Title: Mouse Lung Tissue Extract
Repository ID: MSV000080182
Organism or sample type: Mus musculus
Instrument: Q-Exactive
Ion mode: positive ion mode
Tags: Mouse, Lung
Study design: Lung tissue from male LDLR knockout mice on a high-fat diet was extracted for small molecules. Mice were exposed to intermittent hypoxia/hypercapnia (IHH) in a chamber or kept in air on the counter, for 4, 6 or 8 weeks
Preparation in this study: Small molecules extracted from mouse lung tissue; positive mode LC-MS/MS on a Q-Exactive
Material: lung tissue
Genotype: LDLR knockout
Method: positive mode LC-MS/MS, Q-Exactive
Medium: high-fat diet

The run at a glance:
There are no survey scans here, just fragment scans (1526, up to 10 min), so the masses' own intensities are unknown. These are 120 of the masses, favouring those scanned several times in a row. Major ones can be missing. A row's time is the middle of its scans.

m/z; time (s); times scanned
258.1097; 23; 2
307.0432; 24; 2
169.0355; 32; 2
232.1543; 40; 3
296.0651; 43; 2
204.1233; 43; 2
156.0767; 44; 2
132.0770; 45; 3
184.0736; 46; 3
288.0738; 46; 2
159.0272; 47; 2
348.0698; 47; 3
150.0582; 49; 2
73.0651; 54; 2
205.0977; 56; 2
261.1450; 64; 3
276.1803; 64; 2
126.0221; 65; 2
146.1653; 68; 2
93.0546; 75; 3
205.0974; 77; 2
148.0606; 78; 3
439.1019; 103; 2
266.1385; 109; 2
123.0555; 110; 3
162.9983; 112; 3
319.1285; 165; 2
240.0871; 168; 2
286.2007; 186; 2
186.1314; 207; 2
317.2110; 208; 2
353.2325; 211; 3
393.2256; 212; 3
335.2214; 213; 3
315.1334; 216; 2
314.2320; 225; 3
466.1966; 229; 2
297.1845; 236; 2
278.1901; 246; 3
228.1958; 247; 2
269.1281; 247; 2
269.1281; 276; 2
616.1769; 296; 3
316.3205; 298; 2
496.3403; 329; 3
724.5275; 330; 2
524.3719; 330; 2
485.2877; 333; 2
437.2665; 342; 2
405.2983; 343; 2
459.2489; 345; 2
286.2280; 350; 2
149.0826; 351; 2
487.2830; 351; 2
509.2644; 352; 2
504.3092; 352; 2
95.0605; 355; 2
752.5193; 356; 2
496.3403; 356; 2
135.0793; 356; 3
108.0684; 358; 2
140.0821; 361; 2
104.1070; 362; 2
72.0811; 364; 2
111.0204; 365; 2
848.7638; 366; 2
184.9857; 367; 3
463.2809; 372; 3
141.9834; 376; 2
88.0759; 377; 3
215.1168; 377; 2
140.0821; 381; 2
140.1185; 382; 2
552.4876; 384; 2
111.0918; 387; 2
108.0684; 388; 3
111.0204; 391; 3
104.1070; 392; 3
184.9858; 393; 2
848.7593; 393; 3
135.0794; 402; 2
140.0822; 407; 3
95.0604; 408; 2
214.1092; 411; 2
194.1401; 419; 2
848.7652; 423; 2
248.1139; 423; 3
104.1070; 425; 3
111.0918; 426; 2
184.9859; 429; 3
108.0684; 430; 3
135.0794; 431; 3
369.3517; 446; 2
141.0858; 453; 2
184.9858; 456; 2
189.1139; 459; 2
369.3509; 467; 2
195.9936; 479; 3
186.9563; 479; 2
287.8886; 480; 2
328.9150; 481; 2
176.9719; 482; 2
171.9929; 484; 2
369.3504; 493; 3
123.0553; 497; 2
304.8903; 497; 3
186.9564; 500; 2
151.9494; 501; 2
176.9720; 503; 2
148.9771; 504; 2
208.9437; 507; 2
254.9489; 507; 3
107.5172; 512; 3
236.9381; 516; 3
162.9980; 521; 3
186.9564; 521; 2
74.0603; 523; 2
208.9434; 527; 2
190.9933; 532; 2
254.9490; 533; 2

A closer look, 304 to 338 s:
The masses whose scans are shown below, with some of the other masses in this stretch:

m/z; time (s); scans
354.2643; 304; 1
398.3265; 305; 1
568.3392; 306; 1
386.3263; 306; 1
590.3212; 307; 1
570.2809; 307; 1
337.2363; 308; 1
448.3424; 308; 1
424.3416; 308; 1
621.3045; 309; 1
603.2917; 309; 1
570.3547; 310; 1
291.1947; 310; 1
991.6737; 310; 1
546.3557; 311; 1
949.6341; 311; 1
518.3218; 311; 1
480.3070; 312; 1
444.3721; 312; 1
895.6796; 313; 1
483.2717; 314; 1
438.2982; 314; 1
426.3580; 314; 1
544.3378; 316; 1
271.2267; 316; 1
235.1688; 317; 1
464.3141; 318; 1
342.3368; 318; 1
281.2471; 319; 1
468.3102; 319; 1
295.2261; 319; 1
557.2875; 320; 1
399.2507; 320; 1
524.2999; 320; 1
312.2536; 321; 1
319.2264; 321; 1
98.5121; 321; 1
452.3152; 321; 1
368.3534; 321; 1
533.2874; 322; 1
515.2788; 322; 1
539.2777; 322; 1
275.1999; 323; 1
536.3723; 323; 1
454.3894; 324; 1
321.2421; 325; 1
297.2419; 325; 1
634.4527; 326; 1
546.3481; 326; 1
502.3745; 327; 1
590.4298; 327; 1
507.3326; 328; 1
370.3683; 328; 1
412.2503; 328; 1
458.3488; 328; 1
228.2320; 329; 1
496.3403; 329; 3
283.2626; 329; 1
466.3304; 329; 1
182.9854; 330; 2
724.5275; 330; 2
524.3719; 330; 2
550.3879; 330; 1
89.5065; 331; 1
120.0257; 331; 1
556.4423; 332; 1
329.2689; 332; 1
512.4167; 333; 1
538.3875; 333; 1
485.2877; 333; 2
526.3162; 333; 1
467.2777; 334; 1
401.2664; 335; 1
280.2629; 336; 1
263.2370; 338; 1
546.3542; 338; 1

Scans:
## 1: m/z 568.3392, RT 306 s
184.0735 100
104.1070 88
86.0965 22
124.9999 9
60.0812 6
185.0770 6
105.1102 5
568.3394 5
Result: Level 3: LPC 22:6 | C30H50NO7P | [M+H]+.
Peaks: 60.0812 C3H10N+ | 86.0965 C5H12N+ | 104.1070 C5H14NO+ | 124.9999 C2H6O4P+ | 184.0735 C5H15NO4P+ | 568.3394 C30H51NO7P+ precursor

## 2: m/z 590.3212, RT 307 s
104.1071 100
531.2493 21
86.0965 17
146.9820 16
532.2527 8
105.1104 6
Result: Comes out with scan 1, and the two masses fit one molecule, C30H50NO7P, as [M+H]+ there and [M+Na]+ here. A weak lead: LPC 22:6, C30H50NO7P, [M+Na]+. (p = 0.69).
Peaks: 86.0965 C5H12N+ | 104.1071 C5H14NO+ | 146.9820 C2H5NaO4P+ | 531.2493 C27H41NaO7P+ loss of C3H9N

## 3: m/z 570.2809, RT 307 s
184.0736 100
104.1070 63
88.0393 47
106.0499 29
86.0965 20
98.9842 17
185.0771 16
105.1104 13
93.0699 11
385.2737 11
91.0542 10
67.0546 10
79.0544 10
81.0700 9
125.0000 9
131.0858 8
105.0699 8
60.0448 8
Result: A weak lead: LPS 22:6, C28H44NO9P, [M+H]+. (p = 0.63).
Peaks: 60.0448 C2H6NO+ | 67.0546 C5H7+ | 79.0544 C6H7+ | 81.0700 C6H9+ | 86.0965 C5H12N+ | 88.0393 C3H6NO2+ | 91.0542 C7H7+ | 93.0699 C7H9+ | 98.9842 H4O4P+ | 104.1070 C5H14NO+ | 105.0699 C8H9+ | 106.0499 C3H8NO3+ | 125.0000 C2H6O4P+ | 131.0858 C10H11+ | 184.0736 C5H15NO4P+

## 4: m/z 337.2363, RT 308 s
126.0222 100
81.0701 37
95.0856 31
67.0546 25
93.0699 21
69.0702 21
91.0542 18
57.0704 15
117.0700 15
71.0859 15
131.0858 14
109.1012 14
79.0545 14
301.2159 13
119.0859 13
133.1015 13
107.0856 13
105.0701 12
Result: Likely formula C20H32O4 ([M+H]+, ion C20H33O4+). (p = 0.72).
Peaks: 57.0704 C4H9+ | 67.0546 C5H7+ | 69.0702 C5H9+ | 71.0859 C5H11+ | 79.0545 C6H7+ | 81.0701 C6H9+ | 91.0542 C7H7+ | 93.0699 C7H9+ | 95.0856 C7H11+ | 105.0701 C8H9+ | 107.0856 C8H11+ | 109.1012 C8H13+ | 117.0700 C9H9+ | 119.0859 C9H11+ | 131.0858 C10H11+ | 133.1015 C10H13+ | 301.2159 C20H29O2+ loss of 2 H2O

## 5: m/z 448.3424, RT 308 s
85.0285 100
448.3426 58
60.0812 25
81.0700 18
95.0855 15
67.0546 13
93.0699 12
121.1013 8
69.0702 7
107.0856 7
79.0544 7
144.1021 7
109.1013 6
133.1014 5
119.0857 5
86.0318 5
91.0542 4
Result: CAR 20:4, C27H45NO4, [M+H]+ (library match). Belongs to acylcarnitine.
Peaks: 60.0812 C3H10N+ | 67.0546 C5H7+ | 69.0702 C5H9+ | 79.0544 C6H7+ | 81.0700 C6H9+ | 85.0285 C4H5O2+ | 91.0542 C7H7+ | 93.0699 C7H9+ | 95.0855 C7H11+ | 107.0856 C8H11+ | 109.1013 C8H13+ | 119.0857 C9H11+ | 121.1013 C9H13+ | 133.1014 C10H13+ | 144.1021 C7H14NO2+ | 448.3426 C27H46NO4+ precursor

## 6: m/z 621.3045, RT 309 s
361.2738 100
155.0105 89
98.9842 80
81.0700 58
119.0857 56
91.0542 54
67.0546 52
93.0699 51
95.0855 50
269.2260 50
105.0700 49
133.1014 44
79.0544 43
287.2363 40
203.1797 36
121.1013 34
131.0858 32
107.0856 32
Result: A weak lead: LPI 20:4, C29H49O12P, [M+H]+. (p = 0.64).
Peaks: 67.0546 C5H7+ | 79.0544 C6H7+ | 81.0700 C6H9+ | 91.0542 C7H7+ | 93.0699 C7H9+ | 95.0855 C7H11+ | 98.9842 H4O4P+ | 105.0700 C8H9+ | 107.0856 C8H11+ | 119.0857 C9H11+ | 121.1013 C9H13+ | 131.0858 C10H11+ | 133.1014 C10H13+ | 155.0105 C3H8O5P+ | 203.1797 C15H23+ | 269.2260 C20H29+ | 287.2363 C20H31O+ | 361.2738 C23H37O3+

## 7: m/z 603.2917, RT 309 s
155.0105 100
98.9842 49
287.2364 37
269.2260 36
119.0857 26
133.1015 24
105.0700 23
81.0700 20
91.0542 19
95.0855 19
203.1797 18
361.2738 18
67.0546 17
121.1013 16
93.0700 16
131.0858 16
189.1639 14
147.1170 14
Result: Appears at about the same time as scan 6, and together they fit one molecule, C29H49O12P, as [M+H]+ there and [M+H-H2O]+ here. That would make the ion C29H48O11P+.
Peaks: 67.0546 C5H7+ | 81.0700 C6H9+ | 91.0542 C7H7+ | 93.0700 C7H9+ | 95.0855 C7H11+ | 98.9842 H4O4P+ | 105.0700 C8H9+ | 119.0857 C9H11+ | 121.1013 C9H13+ | 131.0858 C10H11+ | 133.1015 C10H13+ | 147.1170 C11H15+ | 155.0105 C3H8O5P+ | 189.1639 C14H21+ | 203.1797 C15H23+ | 269.2260 C20H29+ | 287.2364 C20H31O+ | 361.2738 C23H37O3+

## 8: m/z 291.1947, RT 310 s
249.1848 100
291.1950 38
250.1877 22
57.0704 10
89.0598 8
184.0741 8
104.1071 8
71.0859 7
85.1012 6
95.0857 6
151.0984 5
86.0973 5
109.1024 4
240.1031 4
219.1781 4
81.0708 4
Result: Ion formula C18H27O3+; adduct and structure open. (p = 0.98).
Peaks: 57.0704 C4H9+ | 71.0859 C5H11+ | 81.0708 C6H9+ | 85.1012 C6H13+ | 95.0857 C7H11+ loss of C11H16O3 | 249.1848 C16H25O2+ loss of C2H2O | 291.1950 C18H27O3+ precursor

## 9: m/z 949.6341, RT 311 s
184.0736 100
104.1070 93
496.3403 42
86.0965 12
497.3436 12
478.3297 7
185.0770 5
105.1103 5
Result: Small ions: 104.1070 C5H14NO+, 86.0965 C5H12N+. Possible markers: 104.1070 (choline). No confident formula. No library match.

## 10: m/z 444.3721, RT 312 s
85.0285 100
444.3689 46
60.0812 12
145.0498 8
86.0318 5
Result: A weak lead: CAR 18:0;O, C25H49NO5, [M+H]+. (p = 0.61).
Peaks: 60.0812 C3H10N+ | 85.0285 C4H5O2+ | 145.0498 C6H9O4+ | 444.3689 C25H50NO5+ precursor

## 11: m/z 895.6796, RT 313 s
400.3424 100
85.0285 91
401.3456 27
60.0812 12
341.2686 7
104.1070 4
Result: Appears at about the same time as scan 5, and the two masses fit one molecule, C27H45NO4, as [M+H]+ there and [2M+H]+ here. A weak lead: CAR 20:4, C27H45NO4, [2M+H]+. This ion alone may not settle the call. (p = 0.62).
Peaks: 60.0812 C3H10N+ | 85.0285 C4H5O2+ | 104.1070 C5H14NO+ | 341.2686 C20H37O4+ | 400.3424 C23H46NO4+

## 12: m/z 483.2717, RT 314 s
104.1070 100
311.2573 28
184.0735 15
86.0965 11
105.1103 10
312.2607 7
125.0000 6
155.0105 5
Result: Small ions: 104.1070 C5H14NO+, 86.0965 C5H12N+. Possible markers: 104.1070 (choline). No confident formula. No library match.

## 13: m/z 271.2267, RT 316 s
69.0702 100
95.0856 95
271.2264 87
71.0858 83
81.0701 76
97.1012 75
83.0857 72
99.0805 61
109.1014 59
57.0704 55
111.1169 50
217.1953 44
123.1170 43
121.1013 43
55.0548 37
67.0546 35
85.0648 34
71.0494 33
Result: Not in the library, but it fragments like FA 16:1 offset by +15.9949 = +O. Ion C16H31O3+, neutral C16H30O3. Probably an extra oxygen (hydroxylated or oxidized form); the site is not known. The formula is firmer than the structure.
Peaks: 55.0548 C4H7+ | 57.0704 C4H9+ | 67.0546 C5H7+ | 69.0702 C5H9+ | 71.0494 C4H7O+ | 71.0858 C5H11+ | 81.0701 C6H9+ loss of C10H22O3 | 83.0857 C6H11+ loss of C10H20O3 | 85.0648 C5H9O+ loss of C11H22O2 | 95.0856 C7H11+ loss of C9H20O3 | 97.1012 C7H13+ loss of C9H18O3 | 99.0805 C6H11O+ loss of C10H20O2 | 109.1014 C8H13+ loss of C8H18O3 | 111.1169 C8H15+ loss of C8H16O3 | 121.1013 C9H13+ | 123.1170 C9H15+ loss of C7H16O3 | 271.2264 C16H31O3+ precursor

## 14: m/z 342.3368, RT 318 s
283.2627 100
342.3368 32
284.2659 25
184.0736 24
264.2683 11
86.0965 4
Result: [M]+ of C21H44NO2; a weak lead is hexadecanoylcholine, CCCCCCCCCCCCCCCC(=O)OCC[N+](C)(C)C or something close to it. (p = 0.60). Likely class: Organonitrogen compounds.
Peaks: 86.0965 C5H12N+ | 264.2683 C18H34N+ | 283.2627 C18H35O2+ loss of C3H9N | 342.3368 C21H44NO2+ precursor

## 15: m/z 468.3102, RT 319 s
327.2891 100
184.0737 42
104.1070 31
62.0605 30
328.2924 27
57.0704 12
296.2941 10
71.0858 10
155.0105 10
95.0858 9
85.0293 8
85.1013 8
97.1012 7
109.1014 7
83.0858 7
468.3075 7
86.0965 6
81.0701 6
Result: Ion formula C22H47NO7P+; adduct and structure open. (p = 1.00). Likely class: Glycerophospholipids.
Peaks: 57.0704 C4H9+ | 62.0605 C2H8NO+ | 71.0858 C5H11+ | 81.0701 C6H9+ | 83.0858 C6H11+ | 85.0293 C4H5O2+ | 85.1013 C6H13+ | 86.0965 C5H12N+ | 95.0858 C7H11+ | 97.1012 C7H13+ | 104.1070 C5H14NO+ | 109.1014 C8H13+ | 155.0105 C3H8O5P+ | 184.0737 C5H15NO4P+ | 296.2941 C19H38NO+ loss of C3H9O6P | 327.2891 C20H39O3+ loss of C2H8NO4P | 468.3075 C22H47NO7P+ precursor

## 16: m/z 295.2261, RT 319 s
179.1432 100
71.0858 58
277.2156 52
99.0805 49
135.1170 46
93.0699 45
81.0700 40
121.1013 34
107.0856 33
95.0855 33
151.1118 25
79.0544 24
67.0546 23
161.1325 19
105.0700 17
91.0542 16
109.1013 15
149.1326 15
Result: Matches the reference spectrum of FA 18:3;O: C18H30O3, ion [M+H]+. Class: fatty acid.
Peaks: 67.0546 C5H7+ | 71.0858 C5H11+ | 79.0544 C6H7+ | 81.0700 C6H9+ | 91.0542 C7H7+ | 93.0699 C7H9+ | 95.0855 C7H11+ | 99.0805 C6H11O+ loss of C12H20O2 | 105.0700 C8H9+ loss of C10H22O3 | 107.0856 C8H11+ loss of C10H20O3 | 109.1013 C8H13+ loss of C10H18O3 | 121.1013 C9H13+ loss of C9H18O3 | 135.1170 C10H15+ loss of C8H16O3 | 149.1326 C11H17+ loss of C7H14O3 | 151.1118 C10H15O+ loss of C8H16O2 | 161.1325 C12H17+ loss of C6H14O3 | 179.1432 C12H19O+ loss of C6H12O2 | 277.2156 C18H29O2+ loss of H2O

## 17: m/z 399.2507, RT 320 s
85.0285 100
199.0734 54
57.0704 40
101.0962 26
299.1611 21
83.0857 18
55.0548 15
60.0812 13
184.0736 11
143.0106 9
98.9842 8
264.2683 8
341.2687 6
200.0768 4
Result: C18H39O7P, seen as [M+H]+; assigned to Tri(butoxyethyl)phosphate, CCCCOCCOP(=O)(OCCOCCCC)OCCOCCCC. (p = 0.92). Likely class: Organic phosphoric acids and derivatives.
Peaks: 55.0548 C4H7+ | 57.0704 C4H9+ | 83.0857 C6H11+ | 85.0285 C4H5O2+ | 98.9842 H4O4P+ | 101.0962 C6H13O+ | 143.0106 C2H8O5P+ | 199.0734 C6H16O5P+ | 299.1611 C12H28O6P+ loss of C6H12O
Ranked candidates for C18H39O7P [M+H]+: 92% Tri(butoxyethyl)phosphate, CCCCOCCOP(=O)(OCCOCCCC)OCCOCCCC | 8% none of these

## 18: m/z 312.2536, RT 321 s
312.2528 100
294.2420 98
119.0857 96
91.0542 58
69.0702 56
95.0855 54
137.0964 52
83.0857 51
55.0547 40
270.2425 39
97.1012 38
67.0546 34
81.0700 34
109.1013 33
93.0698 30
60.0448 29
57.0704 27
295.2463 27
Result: Appears at about the same time as scan 16, and the two masses fit one molecule, C18H30O3, as [M+H]+ there and [M+NH4]+ here. That would make the ion C18H34NO3+.
Peaks: 55.0547 C4H7+ | 57.0704 C4H9+ | 60.0448 C2H6NO+ | 67.0546 C5H7+ | 69.0702 C5H9+ | 81.0700 C6H9+ | 83.0857 C6H11+ | 91.0542 C7H7+ | 93.0698 C7H9+ | 95.0855 C7H11+ | 97.1012 C7H13+ | 109.1013 C8H13+ | 119.0857 C9H11+ | 137.0964 C9H13O+ loss of C9H21NO2 | 270.2425 C16H32NO2+ loss of C2H2O | 294.2420 C18H32NO2+ loss of H2O | 312.2528 C18H34NO3+ precursor

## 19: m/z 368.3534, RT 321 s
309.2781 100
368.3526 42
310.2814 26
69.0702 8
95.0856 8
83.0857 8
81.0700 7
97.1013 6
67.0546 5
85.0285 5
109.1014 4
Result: A weak lead: FA 18:1 ester of choline, C23H46NO2, [M]+. (p = 0.63).
Peaks: 67.0546 C5H7+ | 69.0702 C5H9+ | 81.0700 C6H9+ | 83.0857 C6H11+ | 85.0285 C4H5O2+ | 95.0856 C7H11+ | 97.1013 C7H13+ | 109.1014 C8H13+ | 309.2781 C20H37O2+ loss of C3H9N | 368.3526 C23H46NO2+ precursor

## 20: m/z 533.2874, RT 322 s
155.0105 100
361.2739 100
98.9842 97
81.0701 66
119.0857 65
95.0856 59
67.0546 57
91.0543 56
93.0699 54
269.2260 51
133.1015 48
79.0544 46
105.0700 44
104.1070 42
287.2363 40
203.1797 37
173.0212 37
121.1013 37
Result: A weak lead: LPG 20:4, C26H45O9P, [M+H]+. (p = 0.62).
Peaks: 67.0546 C5H7+ | 79.0544 C6H7+ | 81.0701 C6H9+ | 91.0543 C7H7+ | 93.0699 C7H9+ | 95.0856 C7H11+ | 98.9842 H4O4P+ | 105.0700 C8H9+ | 119.0857 C9H11+ | 121.1013 C9H13+ | 133.1015 C10H13+ | 155.0105 C3H8O5P+ | 173.0212 C3H10O6P+ | 203.1797 C15H23+ | 269.2260 C20H29+ | 287.2363 C20H31O+ | 361.2739 C23H37O3+ loss of C3H9O6P

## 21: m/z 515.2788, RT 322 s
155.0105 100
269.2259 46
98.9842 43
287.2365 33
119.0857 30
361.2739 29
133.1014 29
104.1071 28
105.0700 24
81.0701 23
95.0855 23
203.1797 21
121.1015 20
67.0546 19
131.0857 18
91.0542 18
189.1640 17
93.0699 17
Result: Appears at about the same time as scan 20, and the two masses fit one molecule, C26H45O9P, as [M+H]+ there and [M+H-H2O]+ here. That would make the ion C26H44O8P+.
Peaks: 67.0546 C5H7+ | 81.0701 C6H9+ | 91.0542 C7H7+ | 93.0699 C7H9+ | 95.0855 C7H11+ | 98.9842 H4O4P+ | 105.0700 C8H9+ | 119.0857 C9H11+ | 121.1015 C9H13+ | 131.0857 C10H11+ | 133.1014 C10H13+ | 155.0105 C3H8O5P+ | 189.1640 C14H21+ | 203.1797 C15H23+ | 269.2259 C20H29+ | 287.2365 C20H31O+ | 361.2739 C23H37O3+ loss of C3H7O5P

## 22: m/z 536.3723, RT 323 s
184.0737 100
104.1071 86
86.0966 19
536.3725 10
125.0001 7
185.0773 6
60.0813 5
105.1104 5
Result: Lipid: LPC 19:1 (C27H54NO7P, [M+H]+).
Peaks: 60.0813 C3H10N+ | 86.0966 C5H12N+ | 104.1071 C5H14NO+ | 125.0001 C2H6O4P+ | 184.0737 C5H15NO4P+ | 536.3725 C27H55NO7P+ precursor

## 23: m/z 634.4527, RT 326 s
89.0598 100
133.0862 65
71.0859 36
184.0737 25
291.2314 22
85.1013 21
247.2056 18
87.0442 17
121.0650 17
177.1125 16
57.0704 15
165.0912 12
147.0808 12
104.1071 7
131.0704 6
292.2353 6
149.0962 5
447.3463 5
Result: Ion formula C33H64NO10+; adduct and structure open. (p = 1.00).
Peaks: 57.0704 C4H9+ | 71.0859 C5H11+ | 85.1013 C6H13+ | 87.0442 C4H7O2+ | 89.0598 C4H9O2+ | 121.0650 C8H9O+ | 131.0704 C6H11O3+ | 133.0862 C6H13O3+ | 147.0808 C10H11O+ | 149.0962 C10H13O+ | 165.0912 C10H13O2+ | 177.1125 C8H17O4+ | 247.2056 C17H27O+ | 291.2314 C19H31O2+

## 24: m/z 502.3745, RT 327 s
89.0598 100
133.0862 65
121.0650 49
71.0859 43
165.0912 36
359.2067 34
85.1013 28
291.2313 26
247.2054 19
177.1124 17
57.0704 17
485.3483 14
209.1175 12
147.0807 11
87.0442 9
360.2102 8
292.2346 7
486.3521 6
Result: Likely formula C27H48O7 ([M+NH4]+, ion C27H52NO7+). (p = 0.97). Likely class: Benzene and substituted derivatives.
Peaks: 57.0704 C4H9+ | 71.0859 C5H11+ | 85.1013 C6H13+ | 87.0442 C4H7O2+ | 121.0650 C8H9O+ | 147.0807 C10H11O+ | 165.0912 C10H13O2+ | 209.1175 C12H17O3+ | 247.2054 C17H27O+ | 359.2067 C18H31O7+ loss of C9H21N | 485.3483 C27H49O7+ loss of NH3
Ranked candidates for C27H48O7 [M+NH4]+: 21% CCCCCCC(C)(C)c1ccc(OCCOCCOCCOCCOCCOCCO)cc1 | 14% CCCCCCCCCc1ccc(OCCOCCOCCOCCOCCOCCO)cc1 | 65% none of these

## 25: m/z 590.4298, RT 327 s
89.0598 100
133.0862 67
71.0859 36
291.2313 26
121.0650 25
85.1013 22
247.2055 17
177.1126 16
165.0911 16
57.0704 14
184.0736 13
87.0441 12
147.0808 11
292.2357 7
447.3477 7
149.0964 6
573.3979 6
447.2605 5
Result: [M+NH4]+ of C31H56O9; a weak lead is CCCCCCCCCc1ccc(OCCOCCOCCOCCOCCOCCOCCOCCO)cc1 or something close to it. (p = 0.53). Likely class: Phenol ethers.
Peaks: 57.0704 C4H9+ | 71.0859 C5H11+ | 85.1013 C6H13+ | 87.0441 C4H7O2+ | 121.0650 C8H9O+ | 147.0808 C10H11O+ | 149.0964 C10H13O+ | 165.0911 C10H13O2+ | 247.2055 C17H27O+ | 291.2313 C19H31O2+ | 447.2605 C22H39O9+ loss of C9H21N | 447.3477 C28H47O4+ | 573.3979 C31H57O9+ loss of NH3
Ranked candidates for C31H56O9 [M+NH4]+: 42% CCCCCCCCCc1ccc(OCCOCCOCCOCCOCCOCCOCCOCCO)cc1 | 7% CCCCCCC(C)(C)c1ccc(OCCOCCOCCOCCOCCOCCOCCOCCO)cc1 | 3% CCC(C)CCC(CC)c1ccc(OCCOCCOCCOCCOCCOCCOCCOCCO)cc1 | 48% none of these

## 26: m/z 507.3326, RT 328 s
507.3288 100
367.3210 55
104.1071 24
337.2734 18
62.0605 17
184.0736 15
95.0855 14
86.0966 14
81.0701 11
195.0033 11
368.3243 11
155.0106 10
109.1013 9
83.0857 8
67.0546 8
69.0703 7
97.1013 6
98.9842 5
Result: Elutes with scan 24, and together they fit one molecule, C27H48O7, as [M+NH4]+ there and [M+Na]+ here. From this scan alone: Small ions: 109.1013 C8H13+, 104.1071 C5H14NO+, 97.1013 C7H13+, 95.0855 C7H11+, 86.0966 C5H12N+, 83.0857 C6H11+, 81.0701 C6H9+, 69.0703 C5H9+, 67.0546 C5H7+, 62.0605 C2H8NO+. Possible markers: 104.1071 (choline). No confident formula. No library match.

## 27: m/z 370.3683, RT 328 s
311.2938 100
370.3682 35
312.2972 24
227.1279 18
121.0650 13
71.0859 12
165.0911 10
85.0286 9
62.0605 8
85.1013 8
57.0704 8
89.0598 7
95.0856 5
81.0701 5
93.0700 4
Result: Best ion formula, uncertain: C23H48NO2+. The call may need more than this one scan. (p = 0.51).
Peaks: 57.0704 C4H9+ | 71.0859 C5H11+ | 81.0701 C6H9+ | 85.0286 C4H5O2+ | 85.1013 C6H13+ | 93.0700 C7H9+ | 95.0856 C7H11+ | 311.2938 C20H39O2+ loss of C3H9N | 370.3682 C23H48NO2+ precursor

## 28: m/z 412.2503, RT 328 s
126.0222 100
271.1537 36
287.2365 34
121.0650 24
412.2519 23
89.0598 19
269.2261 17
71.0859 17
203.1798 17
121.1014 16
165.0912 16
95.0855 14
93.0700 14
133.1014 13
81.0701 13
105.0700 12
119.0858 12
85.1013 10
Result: A weak lead: FA 20:4 amide of taurine, C22H37NO4S, [M+H]+. (p = 0.58).
Peaks: 71.0859 C5H11+ | 81.0701 C6H9+ | 85.1013 C6H13+ | 93.0700 C7H9+ | 95.0855 C7H11+ | 105.0700 C8H9+ | 119.0858 C9H11+ | 121.0650 C8H9O+ | 121.1014 C9H13+ | 126.0222 C2H8NO3S+ | 133.1014 C10H13+ | 165.0912 C10H13O2+ | 203.1798 C15H23+ | 269.2261 C20H29+ | 287.2365 C20H31O+ loss of C2H7NO3S | 412.2519 C22H38NO4S+ precursor

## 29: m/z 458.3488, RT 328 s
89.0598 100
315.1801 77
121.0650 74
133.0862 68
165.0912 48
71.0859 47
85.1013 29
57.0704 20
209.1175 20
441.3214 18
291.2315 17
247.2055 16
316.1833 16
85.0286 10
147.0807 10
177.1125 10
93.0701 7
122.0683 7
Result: Likely formula C25H44O6 ([M+NH4]+, ion C25H48NO6+). (p = 0.97). Likely class: Benzene and substituted derivatives.
Peaks: 57.0704 C4H9+ | 71.0859 C5H11+ | 85.0286 C4H5O2+ | 85.1013 C6H13+ | 93.0701 C7H9+ | 121.0650 C8H9O+ | 147.0807 C10H11O+ | 165.0912 C10H13O2+ | 209.1175 C12H17O3+ | 247.2055 C17H27O+ | 315.1801 C16H27O6+ loss of C9H21N | 441.3214 C25H45O6+ loss of NH3
Ranked candidates for C25H44O6 [M+NH4]+: 28% CCCCCCC(C)(C)c1ccc(OCCOCCOCCOCCOCCO)cc1 | 14% CCCCCCCCCc1ccc(OCCOCCOCCOCCOCCO)cc1 | 58% none of these

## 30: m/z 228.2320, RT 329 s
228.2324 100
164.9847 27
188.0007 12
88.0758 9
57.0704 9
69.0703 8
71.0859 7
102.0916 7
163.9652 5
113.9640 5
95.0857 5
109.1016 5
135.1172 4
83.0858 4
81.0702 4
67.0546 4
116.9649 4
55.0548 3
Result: Ion formula C14H30NO+; adduct and structure open. (p = 0.98).
Peaks: 55.0548 C4H7+ loss of C10H23NO | 57.0704 C4H9+ loss of C10H21NO | 67.0546 C5H7+ | 69.0703 C5H9+ loss of C9H21NO | 71.0859 C5H11+ loss of C9H19NO | 81.0702 C6H9+ | 83.0858 C6H11+ loss of C8H19NO | 88.0758 C4H10NO+ loss of C10H20 | 95.0857 C7H11+ | 102.0916 C5H12NO+ loss of C9H18 | 109.1016 C8H13+ | 228.2324 C14H30NO+ precursor

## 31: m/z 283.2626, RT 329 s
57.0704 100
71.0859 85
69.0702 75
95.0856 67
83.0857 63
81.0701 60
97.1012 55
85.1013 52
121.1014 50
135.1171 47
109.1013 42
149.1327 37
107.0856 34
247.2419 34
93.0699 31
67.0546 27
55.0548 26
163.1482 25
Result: Best ion formula, uncertain: C18H35O2+. (p = 0.80).
Peaks: 55.0548 C4H7+ | 57.0704 C4H9+ | 67.0546 C5H7+ | 69.0702 C5H9+ | 71.0859 C5H11+ | 81.0701 C6H9+ | 83.0857 C6H11+ | 85.1013 C6H13+ loss of C12H22O2 | 93.0699 C7H9+ | 95.0856 C7H11+ loss of C11H24O2 | 97.1012 C7H13+ loss of C11H22O2 | 107.0856 C8H11+ | 109.1013 C8H13+ loss of C10H22O2 | 121.1014 C9H13+ | 135.1171 C10H15+ | 149.1327 C11H17+ | 247.2419 C18H31+ loss of 2 H2O

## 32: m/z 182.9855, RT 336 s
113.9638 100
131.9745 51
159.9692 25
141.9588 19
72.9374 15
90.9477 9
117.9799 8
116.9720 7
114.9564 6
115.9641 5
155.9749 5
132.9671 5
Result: Likely inorganic or metal-containing ion. (p = 0.80)

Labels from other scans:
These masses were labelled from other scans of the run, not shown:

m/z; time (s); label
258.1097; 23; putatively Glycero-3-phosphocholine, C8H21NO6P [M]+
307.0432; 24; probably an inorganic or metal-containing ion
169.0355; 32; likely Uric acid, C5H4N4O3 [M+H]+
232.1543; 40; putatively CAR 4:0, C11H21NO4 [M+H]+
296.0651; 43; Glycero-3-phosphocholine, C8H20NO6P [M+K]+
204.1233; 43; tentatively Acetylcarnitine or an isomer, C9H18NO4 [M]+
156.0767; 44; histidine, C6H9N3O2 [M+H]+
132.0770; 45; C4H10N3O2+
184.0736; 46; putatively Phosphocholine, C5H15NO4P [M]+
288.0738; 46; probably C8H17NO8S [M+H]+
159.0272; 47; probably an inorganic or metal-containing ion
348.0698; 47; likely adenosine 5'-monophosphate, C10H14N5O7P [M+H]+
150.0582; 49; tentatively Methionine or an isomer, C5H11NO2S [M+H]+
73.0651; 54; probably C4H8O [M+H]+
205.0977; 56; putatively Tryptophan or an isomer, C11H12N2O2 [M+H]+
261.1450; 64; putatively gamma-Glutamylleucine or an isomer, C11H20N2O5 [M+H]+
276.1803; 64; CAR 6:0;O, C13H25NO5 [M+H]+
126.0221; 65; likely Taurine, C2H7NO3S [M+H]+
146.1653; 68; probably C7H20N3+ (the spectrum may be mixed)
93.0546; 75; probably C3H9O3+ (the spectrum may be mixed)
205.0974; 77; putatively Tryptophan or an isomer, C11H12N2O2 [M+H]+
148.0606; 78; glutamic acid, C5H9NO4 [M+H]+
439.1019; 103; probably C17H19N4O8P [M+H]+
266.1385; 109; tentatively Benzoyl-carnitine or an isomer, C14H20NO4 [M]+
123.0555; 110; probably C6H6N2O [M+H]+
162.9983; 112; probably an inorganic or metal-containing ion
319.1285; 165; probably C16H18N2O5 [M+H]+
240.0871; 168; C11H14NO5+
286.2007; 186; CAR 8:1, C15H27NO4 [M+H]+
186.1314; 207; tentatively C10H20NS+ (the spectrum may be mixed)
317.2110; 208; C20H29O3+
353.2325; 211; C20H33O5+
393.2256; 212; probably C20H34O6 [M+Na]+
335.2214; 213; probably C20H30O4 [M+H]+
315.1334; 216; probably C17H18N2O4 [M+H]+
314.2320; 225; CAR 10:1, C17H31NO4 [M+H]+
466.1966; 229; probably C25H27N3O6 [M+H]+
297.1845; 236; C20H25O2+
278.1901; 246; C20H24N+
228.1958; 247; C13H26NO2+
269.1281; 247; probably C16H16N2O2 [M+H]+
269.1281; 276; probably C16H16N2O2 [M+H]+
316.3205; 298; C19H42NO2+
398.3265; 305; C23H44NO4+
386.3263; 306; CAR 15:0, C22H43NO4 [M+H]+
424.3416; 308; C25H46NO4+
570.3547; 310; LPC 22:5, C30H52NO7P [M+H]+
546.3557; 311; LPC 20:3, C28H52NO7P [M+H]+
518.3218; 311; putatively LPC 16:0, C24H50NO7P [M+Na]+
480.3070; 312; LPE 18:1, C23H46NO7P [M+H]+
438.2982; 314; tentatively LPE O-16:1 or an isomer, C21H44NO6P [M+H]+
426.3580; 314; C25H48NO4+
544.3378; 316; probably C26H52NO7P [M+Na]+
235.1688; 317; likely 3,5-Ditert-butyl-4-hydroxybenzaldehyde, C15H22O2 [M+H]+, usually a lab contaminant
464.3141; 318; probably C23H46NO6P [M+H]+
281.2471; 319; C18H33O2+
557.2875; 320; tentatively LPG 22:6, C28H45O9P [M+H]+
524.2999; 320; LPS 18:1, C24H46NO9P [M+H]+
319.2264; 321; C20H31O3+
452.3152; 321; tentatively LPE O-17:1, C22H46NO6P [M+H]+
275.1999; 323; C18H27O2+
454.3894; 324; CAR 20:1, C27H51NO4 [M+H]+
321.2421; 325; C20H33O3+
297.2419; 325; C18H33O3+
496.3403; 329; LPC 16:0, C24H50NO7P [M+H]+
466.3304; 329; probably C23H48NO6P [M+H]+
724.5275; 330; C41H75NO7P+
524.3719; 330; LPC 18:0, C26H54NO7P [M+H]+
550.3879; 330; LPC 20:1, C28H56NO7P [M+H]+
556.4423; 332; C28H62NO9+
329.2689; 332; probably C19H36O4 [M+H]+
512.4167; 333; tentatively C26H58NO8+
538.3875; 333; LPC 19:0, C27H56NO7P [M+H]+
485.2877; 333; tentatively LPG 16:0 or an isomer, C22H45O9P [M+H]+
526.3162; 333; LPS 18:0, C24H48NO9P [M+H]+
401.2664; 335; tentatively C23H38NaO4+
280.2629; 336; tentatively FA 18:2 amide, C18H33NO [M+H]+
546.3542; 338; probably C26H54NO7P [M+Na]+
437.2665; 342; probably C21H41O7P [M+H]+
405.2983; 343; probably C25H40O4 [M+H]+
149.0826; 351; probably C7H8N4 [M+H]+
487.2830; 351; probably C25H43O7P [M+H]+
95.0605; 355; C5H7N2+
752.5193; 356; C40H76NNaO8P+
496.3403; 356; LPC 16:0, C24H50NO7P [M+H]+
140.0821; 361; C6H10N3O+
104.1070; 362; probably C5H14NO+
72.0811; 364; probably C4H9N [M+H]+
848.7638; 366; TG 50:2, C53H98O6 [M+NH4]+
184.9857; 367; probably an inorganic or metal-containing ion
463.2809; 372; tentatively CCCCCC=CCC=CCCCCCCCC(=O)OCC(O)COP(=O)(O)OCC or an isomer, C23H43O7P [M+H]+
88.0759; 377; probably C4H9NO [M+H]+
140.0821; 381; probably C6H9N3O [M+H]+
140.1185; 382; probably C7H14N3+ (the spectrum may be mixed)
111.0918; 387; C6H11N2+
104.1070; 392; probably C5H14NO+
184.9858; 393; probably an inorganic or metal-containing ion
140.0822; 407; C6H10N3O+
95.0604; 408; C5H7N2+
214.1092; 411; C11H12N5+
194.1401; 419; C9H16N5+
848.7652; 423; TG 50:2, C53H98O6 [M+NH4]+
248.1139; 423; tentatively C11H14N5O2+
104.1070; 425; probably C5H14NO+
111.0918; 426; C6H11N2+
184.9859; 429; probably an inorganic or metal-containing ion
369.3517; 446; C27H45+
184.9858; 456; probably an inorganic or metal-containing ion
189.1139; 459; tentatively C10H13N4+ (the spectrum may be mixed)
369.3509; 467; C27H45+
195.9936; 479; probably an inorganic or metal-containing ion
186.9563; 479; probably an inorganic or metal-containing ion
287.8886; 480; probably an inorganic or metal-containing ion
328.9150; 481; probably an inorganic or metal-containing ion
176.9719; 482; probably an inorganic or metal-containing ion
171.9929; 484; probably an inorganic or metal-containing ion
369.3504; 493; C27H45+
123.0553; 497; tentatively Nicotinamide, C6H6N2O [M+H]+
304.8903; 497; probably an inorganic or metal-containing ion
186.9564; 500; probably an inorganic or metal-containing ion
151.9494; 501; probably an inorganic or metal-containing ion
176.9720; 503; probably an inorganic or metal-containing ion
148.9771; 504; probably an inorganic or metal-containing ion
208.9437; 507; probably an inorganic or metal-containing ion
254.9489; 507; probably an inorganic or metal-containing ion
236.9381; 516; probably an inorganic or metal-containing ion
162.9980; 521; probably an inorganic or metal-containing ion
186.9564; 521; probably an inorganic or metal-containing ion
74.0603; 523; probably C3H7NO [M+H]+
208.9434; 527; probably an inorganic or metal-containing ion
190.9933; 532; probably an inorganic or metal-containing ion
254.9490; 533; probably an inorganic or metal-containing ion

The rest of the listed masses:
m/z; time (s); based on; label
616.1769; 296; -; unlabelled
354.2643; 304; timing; probably [M+NH4]+ of the molecule that gives 337.2363 (C20H32O4)
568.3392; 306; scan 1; LPC 22:6, C30H50NO7P [M+H]+
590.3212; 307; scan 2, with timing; probably [M+Na]+ of the molecule that gives 568.3392 (LPC 22:6)
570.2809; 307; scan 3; tentatively LPS 22:6, C28H44NO9P [M+H]+
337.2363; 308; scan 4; probably C20H32O4 [M+H]+
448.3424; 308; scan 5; putatively CAR 20:4, C27H45NO4 [M+H]+
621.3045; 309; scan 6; tentatively LPI 20:4, C29H49O12P [M+H]+
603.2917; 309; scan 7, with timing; probably [M+H-H2O]+ of the molecule that gives 621.3045 (tentatively LPI 20:4)
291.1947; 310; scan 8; C18H27O3+
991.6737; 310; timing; probably [2M+H]+ of the molecule that gives 518.3218 (putatively LPC 16:0)
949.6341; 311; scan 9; unlabelled
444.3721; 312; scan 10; tentatively CAR 18:0;O, C25H49NO5 [M+H]+
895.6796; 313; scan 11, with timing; probably [2M+H]+ of the molecule that gives 448.3424 (putatively CAR 20:4)
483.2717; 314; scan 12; unlabelled
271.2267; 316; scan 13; C16H31O3+
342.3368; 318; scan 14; tentatively hexadecanoylcholine or an isomer, C21H44NO2 [M]+
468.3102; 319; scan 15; C22H47NO7P+
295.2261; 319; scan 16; putatively FA 18:3;O, C18H30O3 [M+H]+
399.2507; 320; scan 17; Tri(butoxyethyl)phosphate, C18H39O7P [M+H]+, usually a lab contaminant
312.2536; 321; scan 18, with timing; probably [M+NH4]+ of the molecule that gives 295.2261 (putatively FA 18:3;O)
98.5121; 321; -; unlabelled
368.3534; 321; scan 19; tentatively FA 18:1 ester of choline, C23H46NO2 [M]+
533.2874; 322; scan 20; tentatively LPG 20:4, C26H45O9P [M+H]+
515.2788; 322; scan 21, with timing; probably [M+H-H2O]+ of the molecule that gives 533.2874 (tentatively LPG 20:4)
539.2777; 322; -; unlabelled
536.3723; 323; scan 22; LPC 19:1, C27H54NO7P [M+H]+
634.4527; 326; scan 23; C33H64NO10+
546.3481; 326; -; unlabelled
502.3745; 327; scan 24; probably C27H48O7 [M+NH4]+
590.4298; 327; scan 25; tentatively CCCCCCCCCc1ccc(OCCOCCOCCOCCOCCOCCOCCOCCO)cc1 or an isomer, C31H56O9 [M+NH4]+, usually a lab contaminant
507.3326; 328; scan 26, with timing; probably [M+Na]+ of the molecule that gives 502.3745 (C27H48O7)
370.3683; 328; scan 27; tentatively C23H48NO2+
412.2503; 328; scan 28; tentatively FA 20:4 amide of taurine, C22H37NO4S [M+H]+
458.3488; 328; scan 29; probably C25H44O6 [M+NH4]+
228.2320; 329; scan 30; C14H30NO+
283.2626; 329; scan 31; tentatively C18H35O2+
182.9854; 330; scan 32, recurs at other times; probably an inorganic or metal-containing ion (perhaps background, or a peak's tail)
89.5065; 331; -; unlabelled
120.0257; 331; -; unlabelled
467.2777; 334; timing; probably [M+H-H2O]+ of the molecule that gives 485.2877 (tentatively LPG 16:0 or an isomer)
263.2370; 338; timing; probably [M+H-NH3]+ of the molecule that gives 280.2629 (tentatively FA 18:2 amide)
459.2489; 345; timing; probably [M+Na]+ of the molecule that gives 437.2665 (C21H41O7P)
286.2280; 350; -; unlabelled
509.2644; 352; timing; probably [M+Na]+ of the molecule that gives 487.2830 (C25H43O7P)
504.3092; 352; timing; probably [M+NH4]+ of the molecule that gives 487.2830 (C25H43O7P)
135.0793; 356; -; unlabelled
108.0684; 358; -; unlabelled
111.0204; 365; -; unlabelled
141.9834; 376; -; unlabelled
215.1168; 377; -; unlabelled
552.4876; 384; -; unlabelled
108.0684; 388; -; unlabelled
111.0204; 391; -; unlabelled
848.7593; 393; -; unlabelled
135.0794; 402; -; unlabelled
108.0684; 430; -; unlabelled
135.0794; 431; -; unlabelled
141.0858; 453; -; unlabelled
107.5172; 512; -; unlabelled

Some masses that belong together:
- At 306 s, 2 masses probably come from one molecule, LPC 22:6 (C30H50NO7P): 568.3392 [M+H]+ and 590.3212 [M+Na]+.
- At 308 s, 2 masses probably come from one molecule, C20H32O4: 337.2363 [M+H]+ and 354.2643 [M+NH4]+.
- At 308 s, 2 masses probably come from one molecule, putatively CAR 20:4 (C27H45NO4): 448.3424 [M+H]+ and 895.6796 [2M+H]+.
- At 309 s, 2 masses probably come from one molecule, tentatively LPI 20:4 (C29H49O12P): 621.3045 [M+H]+ and 603.2917 [M+H-H2O]+.
- At 311 s, 2 masses probably come from one molecule, putatively LPC 16:0 (C24H50NO7P): 518.3218 [M+Na]+ and 991.6737 [2M+H]+.
- At 319 s, 2 masses probably come from one molecule, putatively FA 18:3;O (C18H30O3): 295.2261 [M+H]+ and 312.2536 [M+NH4]+.
- At 322 s, 2 masses probably come from one molecule, tentatively LPG 20:4 (C26H45O9P): 533.2874 [M+H]+ and 515.2788 [M+H-H2O]+.
- At 327 s, 2 masses probably come from one molecule, C27H48O7: 502.3745 [M+NH4]+ and 507.3326 [M+Na]+.
- At 333 s, 2 masses probably come from one molecule, tentatively LPG 16:0 or an isomer (C22H45O9P): 485.2877 [M+H]+ and 467.2777 [M+H-H2O]+.
- At 336 s, 2 masses probably come from one molecule, tentatively FA 18:2 amide (C18H33NO): 280.2629 [M+H]+ and 263.2370 [M+H-NH3]+.
- At 342 s, 2 masses probably come from one molecule, C21H41O7P: 437.2665 [M+H]+ and 459.2489 [M+Na]+.
- At 351 s, 3 masses probably come from one molecule, C25H43O7P: 487.2830 [M+H]+, 509.2644 [M+Na]+ and 504.3092 [M+NH4]+.